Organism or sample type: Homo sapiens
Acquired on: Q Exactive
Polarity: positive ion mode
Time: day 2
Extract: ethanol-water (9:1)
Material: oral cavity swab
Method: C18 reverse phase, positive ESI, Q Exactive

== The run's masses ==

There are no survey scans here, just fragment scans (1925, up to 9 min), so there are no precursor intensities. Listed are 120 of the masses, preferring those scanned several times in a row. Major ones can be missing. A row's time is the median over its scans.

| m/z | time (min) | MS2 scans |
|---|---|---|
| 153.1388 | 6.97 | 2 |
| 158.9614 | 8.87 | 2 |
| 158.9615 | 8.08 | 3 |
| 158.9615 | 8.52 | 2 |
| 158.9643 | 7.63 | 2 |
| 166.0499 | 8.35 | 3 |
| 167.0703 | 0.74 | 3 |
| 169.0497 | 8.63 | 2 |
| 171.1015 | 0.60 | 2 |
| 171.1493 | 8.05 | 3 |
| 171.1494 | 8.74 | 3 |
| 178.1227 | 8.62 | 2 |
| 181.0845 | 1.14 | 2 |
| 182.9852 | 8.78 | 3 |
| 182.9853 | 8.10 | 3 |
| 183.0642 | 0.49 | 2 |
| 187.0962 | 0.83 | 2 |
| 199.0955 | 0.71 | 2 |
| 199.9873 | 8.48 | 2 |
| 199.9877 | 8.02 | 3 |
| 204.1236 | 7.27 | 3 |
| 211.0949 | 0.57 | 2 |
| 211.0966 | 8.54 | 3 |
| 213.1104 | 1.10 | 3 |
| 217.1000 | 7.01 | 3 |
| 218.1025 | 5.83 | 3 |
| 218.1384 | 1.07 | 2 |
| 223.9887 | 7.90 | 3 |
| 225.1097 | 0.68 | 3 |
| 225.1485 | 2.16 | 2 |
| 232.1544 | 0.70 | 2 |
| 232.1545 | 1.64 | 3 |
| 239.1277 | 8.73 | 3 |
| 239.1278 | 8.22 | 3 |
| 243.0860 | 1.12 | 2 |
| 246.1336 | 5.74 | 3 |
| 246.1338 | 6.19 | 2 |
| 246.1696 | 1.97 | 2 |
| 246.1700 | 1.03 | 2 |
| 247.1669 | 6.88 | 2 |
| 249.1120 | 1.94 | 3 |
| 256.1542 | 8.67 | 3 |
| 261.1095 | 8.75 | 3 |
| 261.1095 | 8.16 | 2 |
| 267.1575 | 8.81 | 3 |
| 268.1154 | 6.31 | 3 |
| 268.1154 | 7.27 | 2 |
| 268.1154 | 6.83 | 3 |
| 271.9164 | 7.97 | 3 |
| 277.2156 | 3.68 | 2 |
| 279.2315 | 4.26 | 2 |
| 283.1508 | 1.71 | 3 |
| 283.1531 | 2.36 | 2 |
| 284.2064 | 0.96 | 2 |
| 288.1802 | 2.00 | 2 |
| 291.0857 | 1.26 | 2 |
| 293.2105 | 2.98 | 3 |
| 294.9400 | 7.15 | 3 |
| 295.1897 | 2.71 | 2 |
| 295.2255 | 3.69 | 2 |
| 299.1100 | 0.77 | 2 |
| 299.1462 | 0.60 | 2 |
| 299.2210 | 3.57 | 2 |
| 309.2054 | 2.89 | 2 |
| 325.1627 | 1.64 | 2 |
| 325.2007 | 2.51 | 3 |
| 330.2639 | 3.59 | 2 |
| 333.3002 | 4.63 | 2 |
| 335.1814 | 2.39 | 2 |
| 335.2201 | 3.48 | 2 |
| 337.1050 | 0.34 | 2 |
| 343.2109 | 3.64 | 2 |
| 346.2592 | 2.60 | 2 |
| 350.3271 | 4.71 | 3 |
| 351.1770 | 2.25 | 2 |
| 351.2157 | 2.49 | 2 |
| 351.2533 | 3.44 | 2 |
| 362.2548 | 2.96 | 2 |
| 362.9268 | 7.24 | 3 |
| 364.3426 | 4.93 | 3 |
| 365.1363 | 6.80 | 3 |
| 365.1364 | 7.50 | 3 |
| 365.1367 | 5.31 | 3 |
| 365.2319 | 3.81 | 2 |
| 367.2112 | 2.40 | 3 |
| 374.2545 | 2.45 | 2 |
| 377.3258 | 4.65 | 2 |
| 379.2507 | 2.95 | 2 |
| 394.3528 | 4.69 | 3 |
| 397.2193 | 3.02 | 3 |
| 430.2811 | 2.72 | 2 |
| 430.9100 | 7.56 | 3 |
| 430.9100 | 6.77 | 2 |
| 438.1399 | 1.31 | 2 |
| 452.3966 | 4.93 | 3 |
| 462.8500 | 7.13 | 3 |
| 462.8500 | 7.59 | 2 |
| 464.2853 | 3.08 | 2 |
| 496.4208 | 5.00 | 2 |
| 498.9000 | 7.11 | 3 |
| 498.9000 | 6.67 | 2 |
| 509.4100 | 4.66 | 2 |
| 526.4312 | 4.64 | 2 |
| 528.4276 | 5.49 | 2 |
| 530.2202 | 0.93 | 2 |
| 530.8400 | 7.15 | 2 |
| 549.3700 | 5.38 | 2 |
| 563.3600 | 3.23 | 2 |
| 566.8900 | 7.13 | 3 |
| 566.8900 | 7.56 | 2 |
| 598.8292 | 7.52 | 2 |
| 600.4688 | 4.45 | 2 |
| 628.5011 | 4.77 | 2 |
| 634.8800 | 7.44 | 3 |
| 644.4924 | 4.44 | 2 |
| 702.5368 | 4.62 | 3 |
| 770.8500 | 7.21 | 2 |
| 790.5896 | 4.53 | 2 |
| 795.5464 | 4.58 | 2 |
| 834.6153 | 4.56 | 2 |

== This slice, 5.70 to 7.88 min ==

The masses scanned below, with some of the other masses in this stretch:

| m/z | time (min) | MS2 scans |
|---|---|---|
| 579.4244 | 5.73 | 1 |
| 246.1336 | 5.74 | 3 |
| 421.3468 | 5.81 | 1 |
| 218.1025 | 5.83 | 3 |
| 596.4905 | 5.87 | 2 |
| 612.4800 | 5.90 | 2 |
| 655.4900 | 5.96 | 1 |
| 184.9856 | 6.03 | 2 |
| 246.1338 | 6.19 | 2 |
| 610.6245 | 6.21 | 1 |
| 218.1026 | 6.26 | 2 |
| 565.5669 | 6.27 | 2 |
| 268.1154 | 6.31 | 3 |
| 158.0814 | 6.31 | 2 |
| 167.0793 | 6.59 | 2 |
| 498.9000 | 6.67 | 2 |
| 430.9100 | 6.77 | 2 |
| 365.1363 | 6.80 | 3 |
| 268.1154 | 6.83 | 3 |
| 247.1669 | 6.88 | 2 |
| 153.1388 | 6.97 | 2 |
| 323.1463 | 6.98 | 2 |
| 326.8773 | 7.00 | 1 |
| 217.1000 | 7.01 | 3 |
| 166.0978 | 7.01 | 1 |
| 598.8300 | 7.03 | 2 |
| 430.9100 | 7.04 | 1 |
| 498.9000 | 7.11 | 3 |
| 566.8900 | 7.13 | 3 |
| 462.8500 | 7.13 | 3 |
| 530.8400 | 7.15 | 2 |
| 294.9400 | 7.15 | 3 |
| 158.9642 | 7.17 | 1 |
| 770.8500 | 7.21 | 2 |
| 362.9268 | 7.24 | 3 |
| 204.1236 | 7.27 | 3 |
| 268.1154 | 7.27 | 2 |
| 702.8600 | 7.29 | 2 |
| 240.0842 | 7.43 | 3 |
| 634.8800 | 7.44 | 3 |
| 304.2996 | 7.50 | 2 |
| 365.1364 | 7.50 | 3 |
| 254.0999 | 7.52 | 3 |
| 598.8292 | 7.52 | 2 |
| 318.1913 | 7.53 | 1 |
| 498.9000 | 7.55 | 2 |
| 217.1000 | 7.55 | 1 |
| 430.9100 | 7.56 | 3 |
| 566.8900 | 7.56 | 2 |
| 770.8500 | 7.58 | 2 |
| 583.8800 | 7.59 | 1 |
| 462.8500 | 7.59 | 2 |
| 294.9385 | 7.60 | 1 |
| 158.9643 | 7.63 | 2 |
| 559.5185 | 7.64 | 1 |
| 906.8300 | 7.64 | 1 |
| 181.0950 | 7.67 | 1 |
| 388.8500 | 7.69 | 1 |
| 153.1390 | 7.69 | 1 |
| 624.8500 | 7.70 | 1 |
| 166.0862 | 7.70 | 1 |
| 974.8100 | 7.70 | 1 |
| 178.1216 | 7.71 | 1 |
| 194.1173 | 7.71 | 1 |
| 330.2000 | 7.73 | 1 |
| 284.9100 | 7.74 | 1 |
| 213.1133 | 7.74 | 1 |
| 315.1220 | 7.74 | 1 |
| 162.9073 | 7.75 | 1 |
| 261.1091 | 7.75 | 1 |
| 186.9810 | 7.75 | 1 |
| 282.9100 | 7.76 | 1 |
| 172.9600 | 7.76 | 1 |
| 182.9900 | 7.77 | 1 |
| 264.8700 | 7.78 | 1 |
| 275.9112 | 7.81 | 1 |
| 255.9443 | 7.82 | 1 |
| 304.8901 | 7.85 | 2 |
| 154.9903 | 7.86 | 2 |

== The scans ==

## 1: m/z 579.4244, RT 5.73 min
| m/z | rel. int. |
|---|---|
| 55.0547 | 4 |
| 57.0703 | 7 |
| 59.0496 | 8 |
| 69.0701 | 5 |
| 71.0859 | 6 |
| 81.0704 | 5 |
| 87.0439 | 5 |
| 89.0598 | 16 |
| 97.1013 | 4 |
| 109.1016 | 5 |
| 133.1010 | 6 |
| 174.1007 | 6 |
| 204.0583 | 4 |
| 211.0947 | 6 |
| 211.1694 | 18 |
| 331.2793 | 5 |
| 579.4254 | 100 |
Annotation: Low-mass fragments fit 133.1010 C10H13+, 109.1016 C8H13+, 97.1013 C7H13+, 89.0598 C4H9O2+, 87.0439 C4H7O2+, 81.0704 C6H9+, 71.0859 C5H11+, 69.0701 C5H9+, 59.0496 C3H7O+, 57.0703 C4H9+, 55.0547 C4H7+. Commonly read as 89.0598 (polyethylene glycol unit), though other structures fit.

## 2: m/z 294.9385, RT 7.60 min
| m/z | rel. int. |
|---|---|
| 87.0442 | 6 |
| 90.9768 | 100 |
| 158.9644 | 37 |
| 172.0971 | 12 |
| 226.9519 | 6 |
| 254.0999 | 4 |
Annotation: Likely salt cluster ion. Estimated probability 0.80.

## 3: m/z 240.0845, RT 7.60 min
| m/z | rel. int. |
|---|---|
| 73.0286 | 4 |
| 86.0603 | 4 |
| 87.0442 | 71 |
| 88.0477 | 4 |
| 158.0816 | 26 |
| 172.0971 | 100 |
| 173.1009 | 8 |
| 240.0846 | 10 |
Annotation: Ion formula probably C9H15NNaO5+. Another ion of the same compound would help confirm this. Estimated probability 0.87.
Annotated peaks: 73.0286 = C3H5O2+ (C6H10NNaO3 lost); 86.0603 = C4H8NO+ (C5H7NaO4 lost); 87.0442 = C4H7O2+ (C5H8NNaO3 lost); 158.0816 = C7H12NO3+ (C2H3NaO2 lost); 172.0971 = C8H14NO3+ (CHNaO2 lost); 240.0846 = C9H15NNaO5+ (precursor)

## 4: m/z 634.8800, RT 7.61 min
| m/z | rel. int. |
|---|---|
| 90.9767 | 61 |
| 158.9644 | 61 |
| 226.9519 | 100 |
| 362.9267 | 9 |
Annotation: Likely salt cluster ion. Estimated probability 0.80.

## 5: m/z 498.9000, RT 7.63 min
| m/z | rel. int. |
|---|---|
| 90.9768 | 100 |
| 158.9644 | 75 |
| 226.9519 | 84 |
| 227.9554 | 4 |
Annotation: Likely salt cluster ion. Estimated probability 0.96.

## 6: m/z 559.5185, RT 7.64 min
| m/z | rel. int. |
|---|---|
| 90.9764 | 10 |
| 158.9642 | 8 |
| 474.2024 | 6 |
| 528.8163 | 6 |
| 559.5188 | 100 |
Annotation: Likely inorganic or metal-containing ion. Estimated probability 0.65.

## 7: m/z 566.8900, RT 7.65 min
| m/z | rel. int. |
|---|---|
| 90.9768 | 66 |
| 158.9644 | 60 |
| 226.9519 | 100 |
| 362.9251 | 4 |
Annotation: Likely salt cluster ion. Estimated probability 0.80.

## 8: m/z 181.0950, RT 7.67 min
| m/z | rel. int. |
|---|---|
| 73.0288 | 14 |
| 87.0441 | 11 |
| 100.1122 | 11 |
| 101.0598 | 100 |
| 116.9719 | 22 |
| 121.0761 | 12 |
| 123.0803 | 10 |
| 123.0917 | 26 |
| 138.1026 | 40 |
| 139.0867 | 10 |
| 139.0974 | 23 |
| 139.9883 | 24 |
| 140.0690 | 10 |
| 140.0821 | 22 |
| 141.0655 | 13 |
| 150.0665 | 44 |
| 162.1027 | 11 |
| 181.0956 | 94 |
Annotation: Ion formula probably C7H14N2NaO2+. The call may need more than this one scan. Estimated probability 0.66.
Annotated peaks: 73.0288 = C3H5O2+ (C4H9N2Na lost); 87.0441 = C4H7O2+ (C3H7N2Na lost); 100.1122 = C6H14N+ (CNNaO2 lost); 101.0598 = C5H9O2+ (C2H5N2Na lost); 121.0761 = C7H9N2+; 139.0867 = C7H11N2O+; 140.0690 = C5H11NNaO2+ (C2H3N lost); 181.0956 = C7H14N2NaO2+ (precursor)

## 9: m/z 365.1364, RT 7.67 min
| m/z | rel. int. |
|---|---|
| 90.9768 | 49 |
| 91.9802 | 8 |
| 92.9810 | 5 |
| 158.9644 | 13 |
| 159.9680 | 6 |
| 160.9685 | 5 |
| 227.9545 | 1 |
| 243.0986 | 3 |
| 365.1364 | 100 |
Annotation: Ion formula probably C20H22NaO5+. Another ion of the same compound would help confirm this.

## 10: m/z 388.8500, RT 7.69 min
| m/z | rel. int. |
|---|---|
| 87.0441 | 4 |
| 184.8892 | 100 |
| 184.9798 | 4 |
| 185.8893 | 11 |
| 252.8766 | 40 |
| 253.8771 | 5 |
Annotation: Likely inorganic or metal-containing ion. Estimated probability 0.80.

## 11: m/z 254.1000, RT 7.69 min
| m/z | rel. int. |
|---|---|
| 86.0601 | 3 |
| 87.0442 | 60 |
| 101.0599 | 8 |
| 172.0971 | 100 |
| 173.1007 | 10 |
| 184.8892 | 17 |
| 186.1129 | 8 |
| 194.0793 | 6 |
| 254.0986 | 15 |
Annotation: [M+Na]+ of C10H17NO5; best candidate, uncertain: 2-[acetyl(2-acetyloxyethyl)amino]ethyl acetate, CC(=O)OCCN(CCOC(C)=O)C(C)=O. Estimated probability 0.64. Class: Carboxylic acids and derivatives.
Annotated peaks: 87.0442 = C4H7O2+ (C6H10NNaO3 lost); 101.0599 = C5H9O2+ (C5H8NNaO3 lost); 172.0971 = C8H14NO3+ (C2H3NaO2 lost); 186.1129 = C9H16NO3+ (CHNaO2 lost); 194.0793 = C8H13NNaO3+ (C2H4O2 lost); 254.0986 = C10H17NNaO5+ (precursor)
Chance of each structure for C10H17NO5 [M+Na]+: 2-[acetyl(2-acetyloxyethyl)amino]ethyl acetate, CC(=O)OCCN(CCOC(C)=O)C(C)=O, p=64%; something else, p=36%

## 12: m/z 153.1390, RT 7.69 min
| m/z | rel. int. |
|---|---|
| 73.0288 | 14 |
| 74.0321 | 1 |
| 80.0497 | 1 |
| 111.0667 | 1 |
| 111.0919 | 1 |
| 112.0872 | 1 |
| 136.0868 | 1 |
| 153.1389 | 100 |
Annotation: Ion formula probably C9H17N2+.

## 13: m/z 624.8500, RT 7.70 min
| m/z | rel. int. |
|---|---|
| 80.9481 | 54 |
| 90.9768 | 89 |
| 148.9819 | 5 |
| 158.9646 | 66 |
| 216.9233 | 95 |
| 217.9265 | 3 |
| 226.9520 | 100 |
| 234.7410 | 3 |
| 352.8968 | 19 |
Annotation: Likely inorganic or metal-containing ion. Estimated probability 0.80.

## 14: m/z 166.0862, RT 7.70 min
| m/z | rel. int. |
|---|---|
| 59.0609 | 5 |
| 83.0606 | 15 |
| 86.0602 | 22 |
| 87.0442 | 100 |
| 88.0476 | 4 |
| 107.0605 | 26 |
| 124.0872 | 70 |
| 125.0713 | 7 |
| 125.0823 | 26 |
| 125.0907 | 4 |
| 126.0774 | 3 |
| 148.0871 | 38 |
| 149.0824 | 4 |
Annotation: Ion formula probably C9H12NO2+.

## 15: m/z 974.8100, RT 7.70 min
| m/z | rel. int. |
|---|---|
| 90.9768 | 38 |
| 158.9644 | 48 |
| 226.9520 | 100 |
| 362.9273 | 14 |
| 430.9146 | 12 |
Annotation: Likely salt cluster ion. Estimated probability 0.88.

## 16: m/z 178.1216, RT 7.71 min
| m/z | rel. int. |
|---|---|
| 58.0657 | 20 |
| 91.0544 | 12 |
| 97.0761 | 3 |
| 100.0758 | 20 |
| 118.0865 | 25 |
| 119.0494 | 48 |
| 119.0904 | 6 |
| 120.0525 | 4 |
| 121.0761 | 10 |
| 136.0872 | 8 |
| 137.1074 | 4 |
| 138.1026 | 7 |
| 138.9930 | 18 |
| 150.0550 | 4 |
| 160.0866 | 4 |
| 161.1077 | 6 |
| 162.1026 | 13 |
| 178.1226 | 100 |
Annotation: Ion formula probably C11H16NO+. Estimated probability 0.61.
Annotated peaks: 58.0657 = C3H8N+ (C8H8O lost); 91.0544 = C7H7+ (C4H9NO lost); 100.0758 = C5H10NO+ (C6H6 lost); 119.0494 = C8H7O+ (C3H9N lost); 178.1226 = C11H16NO+ (precursor)

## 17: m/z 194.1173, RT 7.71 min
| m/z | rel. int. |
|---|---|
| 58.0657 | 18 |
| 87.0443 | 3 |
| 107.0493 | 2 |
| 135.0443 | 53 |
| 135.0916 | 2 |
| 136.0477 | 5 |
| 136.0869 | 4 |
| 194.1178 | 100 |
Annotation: [M]+ of C11H16NO2; a weak lead is (4-carboxyphenyl)methyl-trimethylazanium, C[N+](C)(C)Cc1ccc(C(=O)O)cc1 or something close to it. Estimated probability 0.52.
Annotated peaks: 58.0657 = C3H8N+ (C8H8O2 lost); 87.0443 = C4H7O2+ (C7H9N lost); 107.0493 = C7H7O+ (C4H9NO lost); 135.0443 = C8H7O2+ (C3H9N lost); 194.1178 = C11H16NO2+ (precursor)
Chance of each structure for C11H16NO2 [M]+: (4-carboxyphenyl)methyl-trimethylazanium, C[N+](C)(C)Cc1ccc(C(=O)O)cc1, p=34%; (3-carboxyphenyl)methyl-trimethylazanium, C[N+](C)(C)Cc1cccc(C(=O)O)c1, p=6%; something else, p=60%

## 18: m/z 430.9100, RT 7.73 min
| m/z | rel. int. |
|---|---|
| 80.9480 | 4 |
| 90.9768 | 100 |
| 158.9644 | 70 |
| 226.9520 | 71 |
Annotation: Likely salt cluster ion. Estimated probability 0.80.

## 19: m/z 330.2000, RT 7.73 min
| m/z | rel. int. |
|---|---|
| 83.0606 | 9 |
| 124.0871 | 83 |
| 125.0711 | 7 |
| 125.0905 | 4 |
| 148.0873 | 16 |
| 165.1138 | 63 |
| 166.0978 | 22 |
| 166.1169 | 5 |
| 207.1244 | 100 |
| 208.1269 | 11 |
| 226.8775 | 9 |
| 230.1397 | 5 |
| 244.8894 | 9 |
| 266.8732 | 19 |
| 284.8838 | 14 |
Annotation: Low-mass fragments fit 125.0711 C6H9N2O+, 83.0606 C4H7N2+.

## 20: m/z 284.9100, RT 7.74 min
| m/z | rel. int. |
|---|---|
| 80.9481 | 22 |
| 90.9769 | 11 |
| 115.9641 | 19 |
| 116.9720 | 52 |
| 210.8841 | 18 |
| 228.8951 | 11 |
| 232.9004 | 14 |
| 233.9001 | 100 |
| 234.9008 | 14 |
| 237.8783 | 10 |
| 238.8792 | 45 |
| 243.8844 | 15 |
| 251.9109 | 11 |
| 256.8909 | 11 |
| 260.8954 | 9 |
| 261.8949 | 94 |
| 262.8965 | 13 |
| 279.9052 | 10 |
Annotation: Likely inorganic or metal-containing ion. Estimated probability 0.80.

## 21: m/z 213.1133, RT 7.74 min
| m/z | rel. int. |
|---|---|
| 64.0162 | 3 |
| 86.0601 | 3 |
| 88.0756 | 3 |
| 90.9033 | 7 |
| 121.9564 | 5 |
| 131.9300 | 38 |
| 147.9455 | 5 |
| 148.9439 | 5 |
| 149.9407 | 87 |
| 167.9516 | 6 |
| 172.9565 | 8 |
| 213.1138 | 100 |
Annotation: Likely inorganic or metal-containing ion. Estimated probability 0.80.

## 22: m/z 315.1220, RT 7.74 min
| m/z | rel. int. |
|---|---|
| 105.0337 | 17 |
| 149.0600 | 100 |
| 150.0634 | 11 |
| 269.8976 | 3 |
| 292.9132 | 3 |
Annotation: Likely Diethylene glycol dibenzoate, O=C(OCCOCCOC(=O)c1ccccc1)c1ccccc1 (C18H18O5, [M+H]+). This scan alone may not settle the call. Estimated probability 0.80.
Annotated peaks: 105.0337 = C7H5O+ benzoyl; 149.0600 = C9H9O2+ (*CCOC(=O)c1ccccc1)
Chance of each structure for C18H18O5 [M+H]+: Diethylene glycol dibenzoate, O=C(OCCOCCOC(=O)c1ccccc1)c1ccccc1, p=80%; something else, p=20%

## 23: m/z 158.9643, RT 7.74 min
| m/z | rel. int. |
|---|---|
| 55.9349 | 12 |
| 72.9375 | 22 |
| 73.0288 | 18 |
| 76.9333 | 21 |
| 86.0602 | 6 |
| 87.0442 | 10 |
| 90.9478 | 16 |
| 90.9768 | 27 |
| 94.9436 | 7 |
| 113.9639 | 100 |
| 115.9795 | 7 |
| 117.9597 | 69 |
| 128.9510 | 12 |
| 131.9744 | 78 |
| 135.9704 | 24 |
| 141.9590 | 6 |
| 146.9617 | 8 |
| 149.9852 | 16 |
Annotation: Likely salt cluster ion. Estimated probability 0.80.

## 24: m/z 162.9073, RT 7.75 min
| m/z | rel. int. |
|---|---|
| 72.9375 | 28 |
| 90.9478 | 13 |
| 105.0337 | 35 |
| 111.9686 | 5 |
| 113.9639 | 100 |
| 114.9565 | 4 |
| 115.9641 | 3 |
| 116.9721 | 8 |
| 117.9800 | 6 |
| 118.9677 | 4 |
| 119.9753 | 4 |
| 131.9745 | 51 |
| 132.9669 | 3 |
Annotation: Likely inorganic or metal-containing ion. This scan alone may not settle the call. Estimated probability 0.78.

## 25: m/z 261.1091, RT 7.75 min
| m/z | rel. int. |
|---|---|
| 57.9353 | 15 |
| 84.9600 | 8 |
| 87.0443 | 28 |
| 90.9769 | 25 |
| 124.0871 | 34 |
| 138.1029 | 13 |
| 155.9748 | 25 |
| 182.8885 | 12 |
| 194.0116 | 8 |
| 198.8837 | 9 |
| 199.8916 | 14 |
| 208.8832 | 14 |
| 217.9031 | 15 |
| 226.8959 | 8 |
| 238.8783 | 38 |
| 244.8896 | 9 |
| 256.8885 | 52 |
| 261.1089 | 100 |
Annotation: Ion formula probably C13H18NaO4+. Another ion of the same compound would help confirm this. Much of the strong signal is not assigned to this ion.

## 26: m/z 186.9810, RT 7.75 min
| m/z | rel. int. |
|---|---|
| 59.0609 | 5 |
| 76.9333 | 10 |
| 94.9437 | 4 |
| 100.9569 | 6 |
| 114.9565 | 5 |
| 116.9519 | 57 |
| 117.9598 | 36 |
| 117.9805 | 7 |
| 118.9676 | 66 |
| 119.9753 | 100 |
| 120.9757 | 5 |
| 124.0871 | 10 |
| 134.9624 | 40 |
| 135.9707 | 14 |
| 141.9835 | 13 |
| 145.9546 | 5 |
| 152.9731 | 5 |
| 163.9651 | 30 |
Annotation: Likely inorganic or metal-containing ion. Estimated probability 0.80.

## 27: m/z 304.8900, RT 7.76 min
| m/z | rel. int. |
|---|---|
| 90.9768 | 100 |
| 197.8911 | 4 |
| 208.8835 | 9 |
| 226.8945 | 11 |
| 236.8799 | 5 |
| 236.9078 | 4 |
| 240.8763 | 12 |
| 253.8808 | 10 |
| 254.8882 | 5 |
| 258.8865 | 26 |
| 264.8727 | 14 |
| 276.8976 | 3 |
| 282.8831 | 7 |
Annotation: Likely inorganic or metal-containing ion. Estimated probability 0.80.

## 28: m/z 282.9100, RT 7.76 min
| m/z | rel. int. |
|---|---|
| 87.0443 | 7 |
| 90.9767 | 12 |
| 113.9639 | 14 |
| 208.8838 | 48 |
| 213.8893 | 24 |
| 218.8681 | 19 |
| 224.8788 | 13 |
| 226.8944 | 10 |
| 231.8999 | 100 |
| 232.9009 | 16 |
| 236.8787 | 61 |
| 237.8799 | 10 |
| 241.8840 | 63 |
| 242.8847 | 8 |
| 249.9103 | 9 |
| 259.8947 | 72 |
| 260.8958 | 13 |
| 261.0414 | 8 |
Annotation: Likely inorganic or metal-containing ion. Estimated probability 0.80.

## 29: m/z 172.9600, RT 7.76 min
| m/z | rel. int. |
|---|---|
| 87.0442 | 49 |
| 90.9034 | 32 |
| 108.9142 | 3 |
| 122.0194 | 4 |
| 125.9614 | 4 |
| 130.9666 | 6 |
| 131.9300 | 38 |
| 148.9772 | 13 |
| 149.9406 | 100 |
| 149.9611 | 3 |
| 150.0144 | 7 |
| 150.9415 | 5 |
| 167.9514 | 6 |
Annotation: Likely inorganic or metal-containing ion. Estimated probability 0.80.

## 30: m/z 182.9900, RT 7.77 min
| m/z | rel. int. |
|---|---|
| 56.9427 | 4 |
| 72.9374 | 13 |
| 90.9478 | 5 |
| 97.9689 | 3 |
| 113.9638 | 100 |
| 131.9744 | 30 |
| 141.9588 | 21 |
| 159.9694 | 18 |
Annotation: Likely inorganic or metal-containing ion. Estimated probability 0.80.

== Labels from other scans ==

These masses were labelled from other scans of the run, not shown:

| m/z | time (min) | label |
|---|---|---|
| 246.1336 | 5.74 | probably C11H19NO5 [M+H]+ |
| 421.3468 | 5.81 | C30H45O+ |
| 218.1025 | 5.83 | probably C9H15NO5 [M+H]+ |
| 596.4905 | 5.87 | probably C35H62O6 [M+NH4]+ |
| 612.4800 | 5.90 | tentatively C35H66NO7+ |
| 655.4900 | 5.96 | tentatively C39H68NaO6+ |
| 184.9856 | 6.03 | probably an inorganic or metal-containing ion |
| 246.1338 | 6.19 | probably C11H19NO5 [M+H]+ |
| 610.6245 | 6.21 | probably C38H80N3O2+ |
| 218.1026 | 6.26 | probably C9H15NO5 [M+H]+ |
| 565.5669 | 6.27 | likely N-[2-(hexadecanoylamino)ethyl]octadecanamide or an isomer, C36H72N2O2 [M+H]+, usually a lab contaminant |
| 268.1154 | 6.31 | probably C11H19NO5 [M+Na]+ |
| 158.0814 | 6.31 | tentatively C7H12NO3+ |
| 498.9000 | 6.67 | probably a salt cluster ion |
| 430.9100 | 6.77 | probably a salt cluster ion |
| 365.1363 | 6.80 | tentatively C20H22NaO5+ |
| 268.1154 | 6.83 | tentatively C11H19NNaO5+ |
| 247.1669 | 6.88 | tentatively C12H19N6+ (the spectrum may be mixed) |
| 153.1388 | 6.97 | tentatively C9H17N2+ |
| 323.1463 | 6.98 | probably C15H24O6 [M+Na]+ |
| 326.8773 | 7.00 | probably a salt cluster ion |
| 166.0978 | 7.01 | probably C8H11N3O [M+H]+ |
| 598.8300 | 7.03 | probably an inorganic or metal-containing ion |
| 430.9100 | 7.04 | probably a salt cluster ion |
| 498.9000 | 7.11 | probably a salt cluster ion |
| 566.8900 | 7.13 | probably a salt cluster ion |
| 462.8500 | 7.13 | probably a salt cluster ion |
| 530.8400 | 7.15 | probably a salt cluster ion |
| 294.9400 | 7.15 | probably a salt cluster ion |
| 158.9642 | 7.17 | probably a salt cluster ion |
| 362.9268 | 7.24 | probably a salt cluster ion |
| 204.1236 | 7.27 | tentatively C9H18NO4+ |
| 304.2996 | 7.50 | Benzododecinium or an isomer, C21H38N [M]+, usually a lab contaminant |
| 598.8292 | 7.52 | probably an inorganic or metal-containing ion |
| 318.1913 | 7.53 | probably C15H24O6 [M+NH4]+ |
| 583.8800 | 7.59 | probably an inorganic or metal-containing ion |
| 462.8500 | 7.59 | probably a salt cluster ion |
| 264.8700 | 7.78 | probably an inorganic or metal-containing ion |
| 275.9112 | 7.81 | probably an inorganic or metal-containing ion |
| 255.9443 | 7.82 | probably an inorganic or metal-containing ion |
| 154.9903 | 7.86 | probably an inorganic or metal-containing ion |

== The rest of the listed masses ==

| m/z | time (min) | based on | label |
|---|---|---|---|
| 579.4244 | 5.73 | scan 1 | unknown |
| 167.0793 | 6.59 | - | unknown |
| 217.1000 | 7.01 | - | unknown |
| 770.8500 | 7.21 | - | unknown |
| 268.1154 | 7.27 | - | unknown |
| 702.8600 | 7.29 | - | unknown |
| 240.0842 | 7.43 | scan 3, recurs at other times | tentatively C9H15NNaO5+ (perhaps background, or a peak's tail) |
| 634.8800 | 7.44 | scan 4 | probably a salt cluster ion |
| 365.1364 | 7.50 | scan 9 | tentatively C20H22NaO5+ |
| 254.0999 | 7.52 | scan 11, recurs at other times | tentatively 2-[acetyl(2-acetyloxyethyl)amino]ethyl acetate, C10H17NO5 [M+Na]+, usually a lab contaminant (perhaps background, or a peak's tail) |
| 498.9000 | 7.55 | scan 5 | probably a salt cluster ion |
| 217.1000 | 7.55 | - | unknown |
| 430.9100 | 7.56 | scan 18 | probably a salt cluster ion |
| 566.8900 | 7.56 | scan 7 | probably a salt cluster ion |
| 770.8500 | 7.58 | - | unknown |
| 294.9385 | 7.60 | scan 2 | probably a salt cluster ion |
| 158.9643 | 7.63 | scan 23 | probably a salt cluster ion |
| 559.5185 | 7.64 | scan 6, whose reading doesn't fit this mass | unknown |
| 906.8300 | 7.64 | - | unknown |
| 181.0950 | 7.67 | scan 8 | tentatively C7H14N2NaO2+ |
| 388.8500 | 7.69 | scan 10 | probably an inorganic or metal-containing ion |
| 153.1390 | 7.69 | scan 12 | tentatively C9H17N2+ |
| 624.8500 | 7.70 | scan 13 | probably an inorganic or metal-containing ion |
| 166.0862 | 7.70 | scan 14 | tentatively C9H12NO2+ |
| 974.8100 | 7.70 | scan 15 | probably a salt cluster ion |
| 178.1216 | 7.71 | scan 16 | tentatively C11H16NO+ |
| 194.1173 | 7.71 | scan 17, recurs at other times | tentatively (4-carboxyphenyl)methyl-trimethylazanium or an isomer, C11H16NO2 [M]+, usually a lab contaminant (perhaps background, or a peak's tail) |
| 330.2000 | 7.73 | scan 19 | unknown |
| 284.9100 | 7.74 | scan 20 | probably an inorganic or metal-containing ion |
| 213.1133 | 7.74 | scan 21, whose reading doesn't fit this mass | unknown |
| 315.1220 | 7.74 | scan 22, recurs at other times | likely Diethylene glycol dibenzoate, C18H18O5 [M+H]+, usually a lab contaminant (perhaps background, or a peak's tail) |
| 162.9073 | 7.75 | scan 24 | probably an inorganic or metal-containing ion |
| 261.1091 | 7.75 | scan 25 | tentatively C13H18NaO4+ (the spectrum may be mixed) |
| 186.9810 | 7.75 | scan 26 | probably an inorganic or metal-containing ion |
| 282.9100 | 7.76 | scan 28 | probably an inorganic or metal-containing ion |
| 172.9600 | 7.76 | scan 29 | probably an inorganic or metal-containing ion |
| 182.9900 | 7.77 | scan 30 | probably an inorganic or metal-containing ion |
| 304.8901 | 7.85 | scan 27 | probably an inorganic or metal-containing ion |